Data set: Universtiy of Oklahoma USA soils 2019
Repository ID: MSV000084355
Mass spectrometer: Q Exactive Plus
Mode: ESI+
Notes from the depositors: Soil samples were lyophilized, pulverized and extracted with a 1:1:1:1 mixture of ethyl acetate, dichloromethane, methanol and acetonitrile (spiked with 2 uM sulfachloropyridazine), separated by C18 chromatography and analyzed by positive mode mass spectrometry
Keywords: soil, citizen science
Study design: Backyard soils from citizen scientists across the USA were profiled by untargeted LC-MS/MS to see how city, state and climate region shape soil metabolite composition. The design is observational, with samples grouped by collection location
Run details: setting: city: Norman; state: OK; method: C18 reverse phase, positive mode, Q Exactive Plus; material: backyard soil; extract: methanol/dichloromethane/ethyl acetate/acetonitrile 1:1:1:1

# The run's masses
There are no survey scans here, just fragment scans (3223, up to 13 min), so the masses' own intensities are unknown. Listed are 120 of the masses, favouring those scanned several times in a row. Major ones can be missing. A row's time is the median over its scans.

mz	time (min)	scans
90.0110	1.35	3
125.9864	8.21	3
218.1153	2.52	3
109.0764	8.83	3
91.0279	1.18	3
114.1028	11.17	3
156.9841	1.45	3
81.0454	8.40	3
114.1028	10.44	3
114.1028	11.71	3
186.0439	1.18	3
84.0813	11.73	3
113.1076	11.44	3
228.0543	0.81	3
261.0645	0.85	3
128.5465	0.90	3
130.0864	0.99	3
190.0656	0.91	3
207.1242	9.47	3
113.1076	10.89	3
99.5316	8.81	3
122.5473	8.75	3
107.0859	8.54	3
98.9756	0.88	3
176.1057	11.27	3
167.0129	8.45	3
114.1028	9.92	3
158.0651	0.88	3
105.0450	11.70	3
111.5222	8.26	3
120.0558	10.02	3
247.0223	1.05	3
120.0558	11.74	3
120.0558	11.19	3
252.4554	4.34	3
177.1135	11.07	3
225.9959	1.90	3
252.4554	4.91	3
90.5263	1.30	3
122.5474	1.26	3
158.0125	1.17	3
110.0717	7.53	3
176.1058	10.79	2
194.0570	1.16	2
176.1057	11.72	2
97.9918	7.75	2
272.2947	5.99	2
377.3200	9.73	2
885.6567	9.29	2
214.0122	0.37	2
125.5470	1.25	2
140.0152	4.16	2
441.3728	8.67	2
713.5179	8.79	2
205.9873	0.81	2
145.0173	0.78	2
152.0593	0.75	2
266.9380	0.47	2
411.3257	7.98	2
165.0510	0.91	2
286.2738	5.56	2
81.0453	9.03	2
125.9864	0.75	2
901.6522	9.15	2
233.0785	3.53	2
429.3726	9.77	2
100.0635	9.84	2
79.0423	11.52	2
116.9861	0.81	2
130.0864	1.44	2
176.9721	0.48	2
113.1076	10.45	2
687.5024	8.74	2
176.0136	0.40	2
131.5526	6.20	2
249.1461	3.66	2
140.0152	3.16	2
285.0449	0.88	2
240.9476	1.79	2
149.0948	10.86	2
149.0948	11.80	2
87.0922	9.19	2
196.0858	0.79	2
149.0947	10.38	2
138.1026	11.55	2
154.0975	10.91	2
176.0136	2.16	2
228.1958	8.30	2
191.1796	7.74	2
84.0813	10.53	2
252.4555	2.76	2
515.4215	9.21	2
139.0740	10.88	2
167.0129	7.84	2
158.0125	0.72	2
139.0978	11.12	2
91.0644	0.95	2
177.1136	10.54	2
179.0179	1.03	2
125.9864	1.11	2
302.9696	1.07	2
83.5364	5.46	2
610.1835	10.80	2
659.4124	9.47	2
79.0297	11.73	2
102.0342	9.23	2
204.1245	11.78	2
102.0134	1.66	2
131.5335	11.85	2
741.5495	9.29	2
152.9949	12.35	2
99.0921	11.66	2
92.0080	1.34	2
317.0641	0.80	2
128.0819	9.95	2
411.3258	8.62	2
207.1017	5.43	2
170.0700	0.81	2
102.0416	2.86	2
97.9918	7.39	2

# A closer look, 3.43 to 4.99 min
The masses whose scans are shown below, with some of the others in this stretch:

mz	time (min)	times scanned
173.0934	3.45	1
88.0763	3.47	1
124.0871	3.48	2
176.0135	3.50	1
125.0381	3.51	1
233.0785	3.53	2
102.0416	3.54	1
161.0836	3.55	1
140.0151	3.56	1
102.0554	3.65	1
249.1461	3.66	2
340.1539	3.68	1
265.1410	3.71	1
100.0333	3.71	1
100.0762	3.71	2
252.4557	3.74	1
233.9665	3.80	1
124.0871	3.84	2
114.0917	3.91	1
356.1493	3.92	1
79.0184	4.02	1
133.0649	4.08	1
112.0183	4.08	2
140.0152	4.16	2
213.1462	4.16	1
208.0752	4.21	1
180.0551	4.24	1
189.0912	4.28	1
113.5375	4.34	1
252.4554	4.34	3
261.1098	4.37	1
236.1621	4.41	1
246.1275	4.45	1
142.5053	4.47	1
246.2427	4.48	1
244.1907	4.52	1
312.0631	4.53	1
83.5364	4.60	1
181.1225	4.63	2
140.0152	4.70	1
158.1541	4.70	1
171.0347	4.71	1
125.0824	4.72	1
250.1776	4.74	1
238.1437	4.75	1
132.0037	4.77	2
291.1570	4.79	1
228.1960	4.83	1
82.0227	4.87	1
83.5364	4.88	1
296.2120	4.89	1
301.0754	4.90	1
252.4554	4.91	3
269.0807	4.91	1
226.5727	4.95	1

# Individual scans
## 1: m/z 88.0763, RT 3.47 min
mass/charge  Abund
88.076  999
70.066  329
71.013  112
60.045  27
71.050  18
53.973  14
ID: Precursor loses H2O to 70.066. Fragments with one fitting formula: 71.050 C4H7O+, 70.066 C4H8N+. Commonly read as 70.066 (proline immonium), though other structures fit.

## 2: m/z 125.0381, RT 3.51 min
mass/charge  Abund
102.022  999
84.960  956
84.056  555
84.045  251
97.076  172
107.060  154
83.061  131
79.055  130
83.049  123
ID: Unassigned.

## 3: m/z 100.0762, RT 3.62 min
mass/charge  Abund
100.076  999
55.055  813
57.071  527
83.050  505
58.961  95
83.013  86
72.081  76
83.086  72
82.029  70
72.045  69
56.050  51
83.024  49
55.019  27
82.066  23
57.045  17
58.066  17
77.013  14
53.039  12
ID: The ion is C5H10NO+. (p = 1.00).
Peak formulas, by exact mass:
55.055 C4H7+ (CH3NO lost)
56.050 C3H6N+ (C2H4O lost)
57.071 C4H9+ (HNCO lost)
72.045 C3H6NO+ (C2H4 lost)
72.081 C4H10N+ (CO lost)
83.050 C5H7O+ (NH3 lost)
100.076 C5H10NO+ (precursor)

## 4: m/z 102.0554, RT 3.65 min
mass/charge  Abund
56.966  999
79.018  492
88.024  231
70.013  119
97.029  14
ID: Best ion formula, uncertain: C4H8NO2+. This ion alone may not settle the call. Much of the strong signal is not assigned to this ion.

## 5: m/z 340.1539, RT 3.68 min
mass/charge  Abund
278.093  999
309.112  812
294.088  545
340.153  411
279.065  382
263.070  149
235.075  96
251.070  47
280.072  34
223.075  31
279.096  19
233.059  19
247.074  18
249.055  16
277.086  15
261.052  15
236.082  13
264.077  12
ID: The ion is C20H22NO4+.

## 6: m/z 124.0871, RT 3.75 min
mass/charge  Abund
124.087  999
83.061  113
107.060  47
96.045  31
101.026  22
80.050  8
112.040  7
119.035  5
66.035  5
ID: The ion is C6H10N3+. (p = 1.00). Class: Diazines.
Peak formulas, by exact mass:
66.035 C4H4N+ (C2H6N2 lost)
80.050 C5H6N+ (CH4N2 lost)
83.061 C4H7N2+ (C2H3N lost)
107.060 C6H7N2+ (NH3 lost)
124.087 C6H10N3+ (precursor)

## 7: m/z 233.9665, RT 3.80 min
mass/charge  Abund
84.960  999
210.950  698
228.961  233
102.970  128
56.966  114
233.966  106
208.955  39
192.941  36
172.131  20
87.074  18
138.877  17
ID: Likely inorganic or metal-containing ion. (p = 0.80)

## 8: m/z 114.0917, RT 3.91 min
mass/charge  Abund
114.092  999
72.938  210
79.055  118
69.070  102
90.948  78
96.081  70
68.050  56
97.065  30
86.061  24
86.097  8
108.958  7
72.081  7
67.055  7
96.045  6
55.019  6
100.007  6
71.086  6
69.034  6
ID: Likely formula C6H11NO ([M+H]+, ion C6H12NO+). (p = 0.76).
Peak formulas, by exact mass:
68.050 C4H6N+ (C2H6O lost)
69.070 C5H9+ (CH3NO lost)
79.055 C6H7+ (H2O + NH3 lost)
86.061 C4H8NO+ (C2H4 lost)
96.081 C6H10N+ (H2O lost)
97.065 C6H9O+ (NH3 lost)
114.092 C6H12NO+ (precursor)
Ranked candidates:
Caprolactam, OC1=NCCCCC1 as [M+H]+ (0.12)
Aminocaproic acid, NCCCCCC(=O)O as [M+H-H2O]+ (0.04)
Leucine, CC(C)CC(N)C(=O)O as [M+H-H2O]+ (0.04)
3-iminohexan-2-one, CCCC(=N)C(C)=O as [M+H]+ (0.03)
other (0.77)

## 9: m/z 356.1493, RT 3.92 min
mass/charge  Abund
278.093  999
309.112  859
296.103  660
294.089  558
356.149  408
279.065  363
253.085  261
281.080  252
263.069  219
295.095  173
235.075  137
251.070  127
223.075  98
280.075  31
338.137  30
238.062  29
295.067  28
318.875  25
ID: The ion is C20H22NO5+.

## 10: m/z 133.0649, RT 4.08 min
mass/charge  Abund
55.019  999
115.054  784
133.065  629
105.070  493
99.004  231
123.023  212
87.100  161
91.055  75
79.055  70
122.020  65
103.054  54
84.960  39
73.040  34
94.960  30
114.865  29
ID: [M+H]+ of C9H8O, probably cinnamaldehyde, O=CC=Cc1ccccc1. (p = 0.90). Class: Cinnamaldehydes.
Peak formulas, by exact mass:
55.019 C3H3O+ (C6H6 lost)
79.055 C6H7+ from *c1ccccc1
91.055 C7H7+ benzyl/tropylium
103.054 C8H7+ (CH2O lost)
105.070 C8H9+ (CO lost)
115.054 C9H7+ (H2O lost)
133.065 C9H9O+ (precursor)
Ranked candidates for C9H8O [M+H]+:
cinnamaldehyde, O=CC=Cc1ccccc1 (0.90)
other (0.10)

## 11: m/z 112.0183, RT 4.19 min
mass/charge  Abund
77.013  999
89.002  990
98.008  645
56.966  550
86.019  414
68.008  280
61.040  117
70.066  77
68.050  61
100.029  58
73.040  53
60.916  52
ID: Not annotated.

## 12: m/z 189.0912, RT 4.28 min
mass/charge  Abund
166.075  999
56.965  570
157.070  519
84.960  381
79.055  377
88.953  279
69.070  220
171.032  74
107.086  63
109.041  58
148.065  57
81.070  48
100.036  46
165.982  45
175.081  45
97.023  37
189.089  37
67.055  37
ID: Fragments with one fitting formula: 107.086 C8H11+, 79.055 C6H7+, 69.070 C5H9+.

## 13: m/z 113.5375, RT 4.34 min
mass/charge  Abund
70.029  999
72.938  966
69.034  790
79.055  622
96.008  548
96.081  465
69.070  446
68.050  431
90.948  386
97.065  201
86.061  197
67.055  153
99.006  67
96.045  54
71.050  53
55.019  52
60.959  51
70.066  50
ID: Not annotated.

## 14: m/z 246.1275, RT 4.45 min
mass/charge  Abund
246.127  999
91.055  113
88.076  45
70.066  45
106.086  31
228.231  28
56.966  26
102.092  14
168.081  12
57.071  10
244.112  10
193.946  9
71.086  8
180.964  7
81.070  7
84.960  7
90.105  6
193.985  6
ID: Best ion formula, uncertain: C18H16N+. (p = 0.77).
Peak formulas, by exact mass:
57.071 C4H9+
70.066 C4H8N+
81.070 C6H9+
91.055 C7H7+
168.081 C12H10N+ (C6H6 lost)
246.127 C18H16N+ (precursor)

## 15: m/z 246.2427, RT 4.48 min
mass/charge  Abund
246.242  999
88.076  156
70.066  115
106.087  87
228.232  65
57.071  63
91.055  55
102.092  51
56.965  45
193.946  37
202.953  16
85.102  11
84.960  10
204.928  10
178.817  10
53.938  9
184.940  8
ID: The ion is C14H32NO2+. (p = 1.00).
Peak formulas, by exact mass:
57.071 C4H9+
85.102 C6H13+
228.232 C14H30NO+ (H2O lost)
246.242 C14H32NO2+ (precursor)

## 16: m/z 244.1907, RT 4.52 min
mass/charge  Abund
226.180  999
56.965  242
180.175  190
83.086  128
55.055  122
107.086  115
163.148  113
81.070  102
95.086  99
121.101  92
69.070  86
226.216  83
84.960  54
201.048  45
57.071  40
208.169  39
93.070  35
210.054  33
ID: Likely formula C13H25NO3 ([M+H]+, ion C13H26NO3+). (p = 0.94). Class: Fatty Acyls.
Peak formulas, by exact mass:
55.055 C4H7+
57.071 C4H9+
69.070 C5H9+
81.070 C6H9+
83.086 C6H11+
95.086 C7H11+
107.086 C8H11+
121.101 C9H13+
163.148 C12H19+
180.175 C12H22N+ (CH2O2 + H2O lost)
226.180 C13H24NO2+ (H2O lost)
Ranked candidates for C13H25NO3 [M+H]+:
13-amino-13-oxotridecanoic acid, NC(=O)CCCCCCCCCCCC(=O)O (in silico) (0.21)
other (0.79)

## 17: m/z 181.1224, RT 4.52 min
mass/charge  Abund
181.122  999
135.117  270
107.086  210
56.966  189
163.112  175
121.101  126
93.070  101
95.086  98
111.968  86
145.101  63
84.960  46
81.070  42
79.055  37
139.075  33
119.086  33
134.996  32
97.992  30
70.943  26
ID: [M+H]+ of C11H16O2, probably Dihydroactinidiolide, CC1(C)CCCC2(C)OC(=O)C=C12. (p = 0.80). Class: Benzofurans.
Peak formulas, by exact mass:
79.055 C6H7+
81.070 C6H9+
93.070 C7H9+ (C4H8O2 lost)
95.086 C7H11+ (C4H6O2 lost)
107.086 C8H11+ (C3H6O2 lost)
119.086 C9H11+ (C2H6O2 lost)
121.101 C9H13+ (C2H4O2 lost)
135.117 C10H15+ (CH2O2 lost)
139.075 C8H11O2+ (C3H6 lost)
145.101 C11H13+ (2 H2O lost)
163.112 C11H15O+ (H2O lost)
181.122 C11H17O2+ (precursor)
Ranked candidates for C11H16O2 [M+H]+:
Dihydroactinidiolide, CC1(C)CCCC2(C)OC(=O)C=C12 (0.80)
other (0.20)

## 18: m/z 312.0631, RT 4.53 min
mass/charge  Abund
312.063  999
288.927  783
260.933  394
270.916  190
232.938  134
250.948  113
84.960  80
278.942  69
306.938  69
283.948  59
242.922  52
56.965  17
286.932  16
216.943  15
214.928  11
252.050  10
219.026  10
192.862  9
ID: Likely inorganic or metal-containing ion. (p = 0.80)

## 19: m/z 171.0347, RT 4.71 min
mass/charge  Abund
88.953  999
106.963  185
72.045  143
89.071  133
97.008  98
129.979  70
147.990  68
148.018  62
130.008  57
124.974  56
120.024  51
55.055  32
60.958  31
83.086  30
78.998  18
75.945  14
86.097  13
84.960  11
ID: Unassigned.

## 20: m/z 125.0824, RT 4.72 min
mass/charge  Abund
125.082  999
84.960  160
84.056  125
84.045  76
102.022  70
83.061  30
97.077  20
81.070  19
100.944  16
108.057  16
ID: Fragments with one fitting formula: 97.077 C5H9N2+, 84.056 C3H6N3+, 84.045 C4H6NO+, 83.061 C4H7N2+, 81.070 C6H9+. Commonly read as 84.045 (glutamate or glutamine fragment), though other structures fit.

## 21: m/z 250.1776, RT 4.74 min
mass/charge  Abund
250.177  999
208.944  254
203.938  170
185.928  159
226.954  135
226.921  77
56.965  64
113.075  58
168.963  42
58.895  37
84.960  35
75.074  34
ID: Likely inorganic or metal-containing ion. (p = 0.80)

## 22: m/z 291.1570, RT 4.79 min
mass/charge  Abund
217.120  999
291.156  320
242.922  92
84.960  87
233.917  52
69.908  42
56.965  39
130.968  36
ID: Best ion formula, uncertain: C15H24NaO4+. (p = 0.64).
Peak formulas, by exact mass:
217.120 C12H18NaO2+ (C3H6O2 lost)
291.156 C15H24NaO4+ (precursor)

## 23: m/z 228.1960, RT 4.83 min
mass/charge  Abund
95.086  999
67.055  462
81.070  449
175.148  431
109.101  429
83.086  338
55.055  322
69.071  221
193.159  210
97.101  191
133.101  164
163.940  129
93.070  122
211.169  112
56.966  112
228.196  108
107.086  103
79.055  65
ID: The ion is C13H26NO2+. (p = 1.00).
Peak formulas, by exact mass:
55.055 C4H7+
67.055 C5H7+
69.071 C5H9+
79.055 C6H7+
81.070 C6H9+
83.086 C6H11+
93.070 C7H9+
95.086 C7H11+
97.101 C7H13+
107.086 C8H11+
109.101 C8H13+
133.101 C10H13+
175.148 C13H19+ (2 H2O + NH3 lost)
193.159 C13H21O+ (H2O + NH3 lost)
211.169 C13H23O2+ (NH3 lost)
228.196 C13H26NO2+ (precursor)

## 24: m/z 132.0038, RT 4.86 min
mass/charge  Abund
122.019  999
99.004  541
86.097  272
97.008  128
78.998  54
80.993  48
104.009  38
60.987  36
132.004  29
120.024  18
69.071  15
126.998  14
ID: Probably not a sample metabolite as such: magnesium adduct ion, MgC4H5O2Na+. (p = 0.94)

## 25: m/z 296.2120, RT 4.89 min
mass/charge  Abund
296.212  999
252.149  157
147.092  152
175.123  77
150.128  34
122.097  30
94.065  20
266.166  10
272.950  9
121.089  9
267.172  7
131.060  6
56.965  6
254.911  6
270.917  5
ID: Likely formula C19H25N3 ([M+H]+, ion C19H26N3+). (p = 1.00).
Peak formulas, by exact mass:
94.065 C6H8N+
122.097 C8H12N+
147.092 C9H11N2+
150.128 C10H16N+
175.123 C11H15N2+
252.149 C16H18N3+ (C3H8 lost)
266.166 C17H20N3+ (C2H6 lost)
296.212 C19H26N3+ (precursor)
Ranked candidates for C19H25N3 [M+H]+:
CCNc1ccc(C(=N)c2ccc(N(CC)CC)cc2)cc1 (in silico) (0.17)
CCN(CC)c1ccc(C(=N)c2ccc(N(C)C)cc2)cc1 (0.11)
other (0.72)

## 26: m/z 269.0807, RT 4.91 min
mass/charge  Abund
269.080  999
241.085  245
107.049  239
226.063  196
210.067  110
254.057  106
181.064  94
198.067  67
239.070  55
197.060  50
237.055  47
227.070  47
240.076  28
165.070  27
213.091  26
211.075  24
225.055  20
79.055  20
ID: The ion is C16H13O4+. (p = 0.99).
Peak formulas, by exact mass:
79.055 C6H7+
107.049 C7H7O+
165.070 C13H9+
181.064 C13H9O+ (C3H4O3 lost)
197.060 C13H9O2+ (C3H4O2 lost)
198.067 C13H10O2+•
210.067 C14H10O2+•
211.075 C14H11O2+ (C2H2O2 lost)
213.091 C14H13O2+ (C2O2 lost)
225.055 C14H9O3+ (C2H4O lost)
226.063 C14H10O3+•
237.055 C15H9O3+ (CH4O lost)
239.070 C15H11O3+ (CH2O lost)
241.085 C15H13O3+ (CO lost)
254.057 C15H10O4+•
269.080 C16H13O4+ (precursor)

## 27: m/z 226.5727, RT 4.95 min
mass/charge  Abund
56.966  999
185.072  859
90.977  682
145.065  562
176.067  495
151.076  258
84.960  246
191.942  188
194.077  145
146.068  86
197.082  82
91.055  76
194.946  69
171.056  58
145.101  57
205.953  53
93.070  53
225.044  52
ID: Unknown.

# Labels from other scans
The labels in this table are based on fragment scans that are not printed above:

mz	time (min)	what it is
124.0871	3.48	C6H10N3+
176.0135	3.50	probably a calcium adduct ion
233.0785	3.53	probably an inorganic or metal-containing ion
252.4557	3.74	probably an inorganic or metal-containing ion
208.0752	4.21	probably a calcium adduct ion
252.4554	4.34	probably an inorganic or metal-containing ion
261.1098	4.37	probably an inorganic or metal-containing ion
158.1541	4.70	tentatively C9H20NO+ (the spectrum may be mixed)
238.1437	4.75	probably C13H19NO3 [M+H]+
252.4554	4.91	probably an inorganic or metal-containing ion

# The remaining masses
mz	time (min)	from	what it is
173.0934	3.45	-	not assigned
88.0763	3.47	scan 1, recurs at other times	not assigned (perhaps background, or a peak's tail)
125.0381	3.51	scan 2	not assigned
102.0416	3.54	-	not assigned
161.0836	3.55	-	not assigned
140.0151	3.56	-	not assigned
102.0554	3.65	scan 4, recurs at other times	tentatively C4H8NO2+ (the spectrum may be mixed) (perhaps background, or a peak's tail)
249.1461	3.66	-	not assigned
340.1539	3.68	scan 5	probably C20H22NO4+
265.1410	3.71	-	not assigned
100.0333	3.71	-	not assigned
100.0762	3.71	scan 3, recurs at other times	C5H10NO+ (perhaps background, or a peak's tail)
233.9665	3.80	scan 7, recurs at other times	probably an inorganic or metal-containing ion (perhaps background, or a peak's tail)
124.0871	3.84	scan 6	C6H10N3+
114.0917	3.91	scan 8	probably C6H11NO [M+H]+
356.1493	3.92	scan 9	probably C20H22NO5+
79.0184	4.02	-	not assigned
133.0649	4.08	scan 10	likely cinnamaldehyde, C9H8O [M+H]+
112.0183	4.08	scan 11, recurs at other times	not assigned (perhaps background, or a peak's tail)
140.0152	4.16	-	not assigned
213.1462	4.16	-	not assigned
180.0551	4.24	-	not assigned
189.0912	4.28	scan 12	not assigned
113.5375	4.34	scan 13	not assigned
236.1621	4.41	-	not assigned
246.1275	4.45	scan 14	tentatively C18H16N+
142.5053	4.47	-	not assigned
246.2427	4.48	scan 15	C14H32NO2+
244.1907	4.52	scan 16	probably C13H25NO3 [M+H]+
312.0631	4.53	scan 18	probably an inorganic or metal-containing ion
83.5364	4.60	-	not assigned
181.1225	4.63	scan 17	likely Dihydroactinidiolide, C11H16O2 [M+H]+
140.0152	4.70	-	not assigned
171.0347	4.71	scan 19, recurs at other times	not assigned (perhaps background, or a peak's tail)
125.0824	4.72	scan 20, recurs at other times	not assigned (perhaps background, or a peak's tail)
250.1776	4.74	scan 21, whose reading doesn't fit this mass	not assigned
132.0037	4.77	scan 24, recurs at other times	probably a magnesium adduct ion (perhaps background, or a peak's tail)
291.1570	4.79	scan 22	tentatively C15H24NaO4+
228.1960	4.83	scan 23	C13H26NO2+
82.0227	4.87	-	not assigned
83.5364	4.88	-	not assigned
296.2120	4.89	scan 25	probably C19H25N3 [M+H]+
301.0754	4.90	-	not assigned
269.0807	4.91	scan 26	C16H13O4+
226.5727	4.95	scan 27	not assigned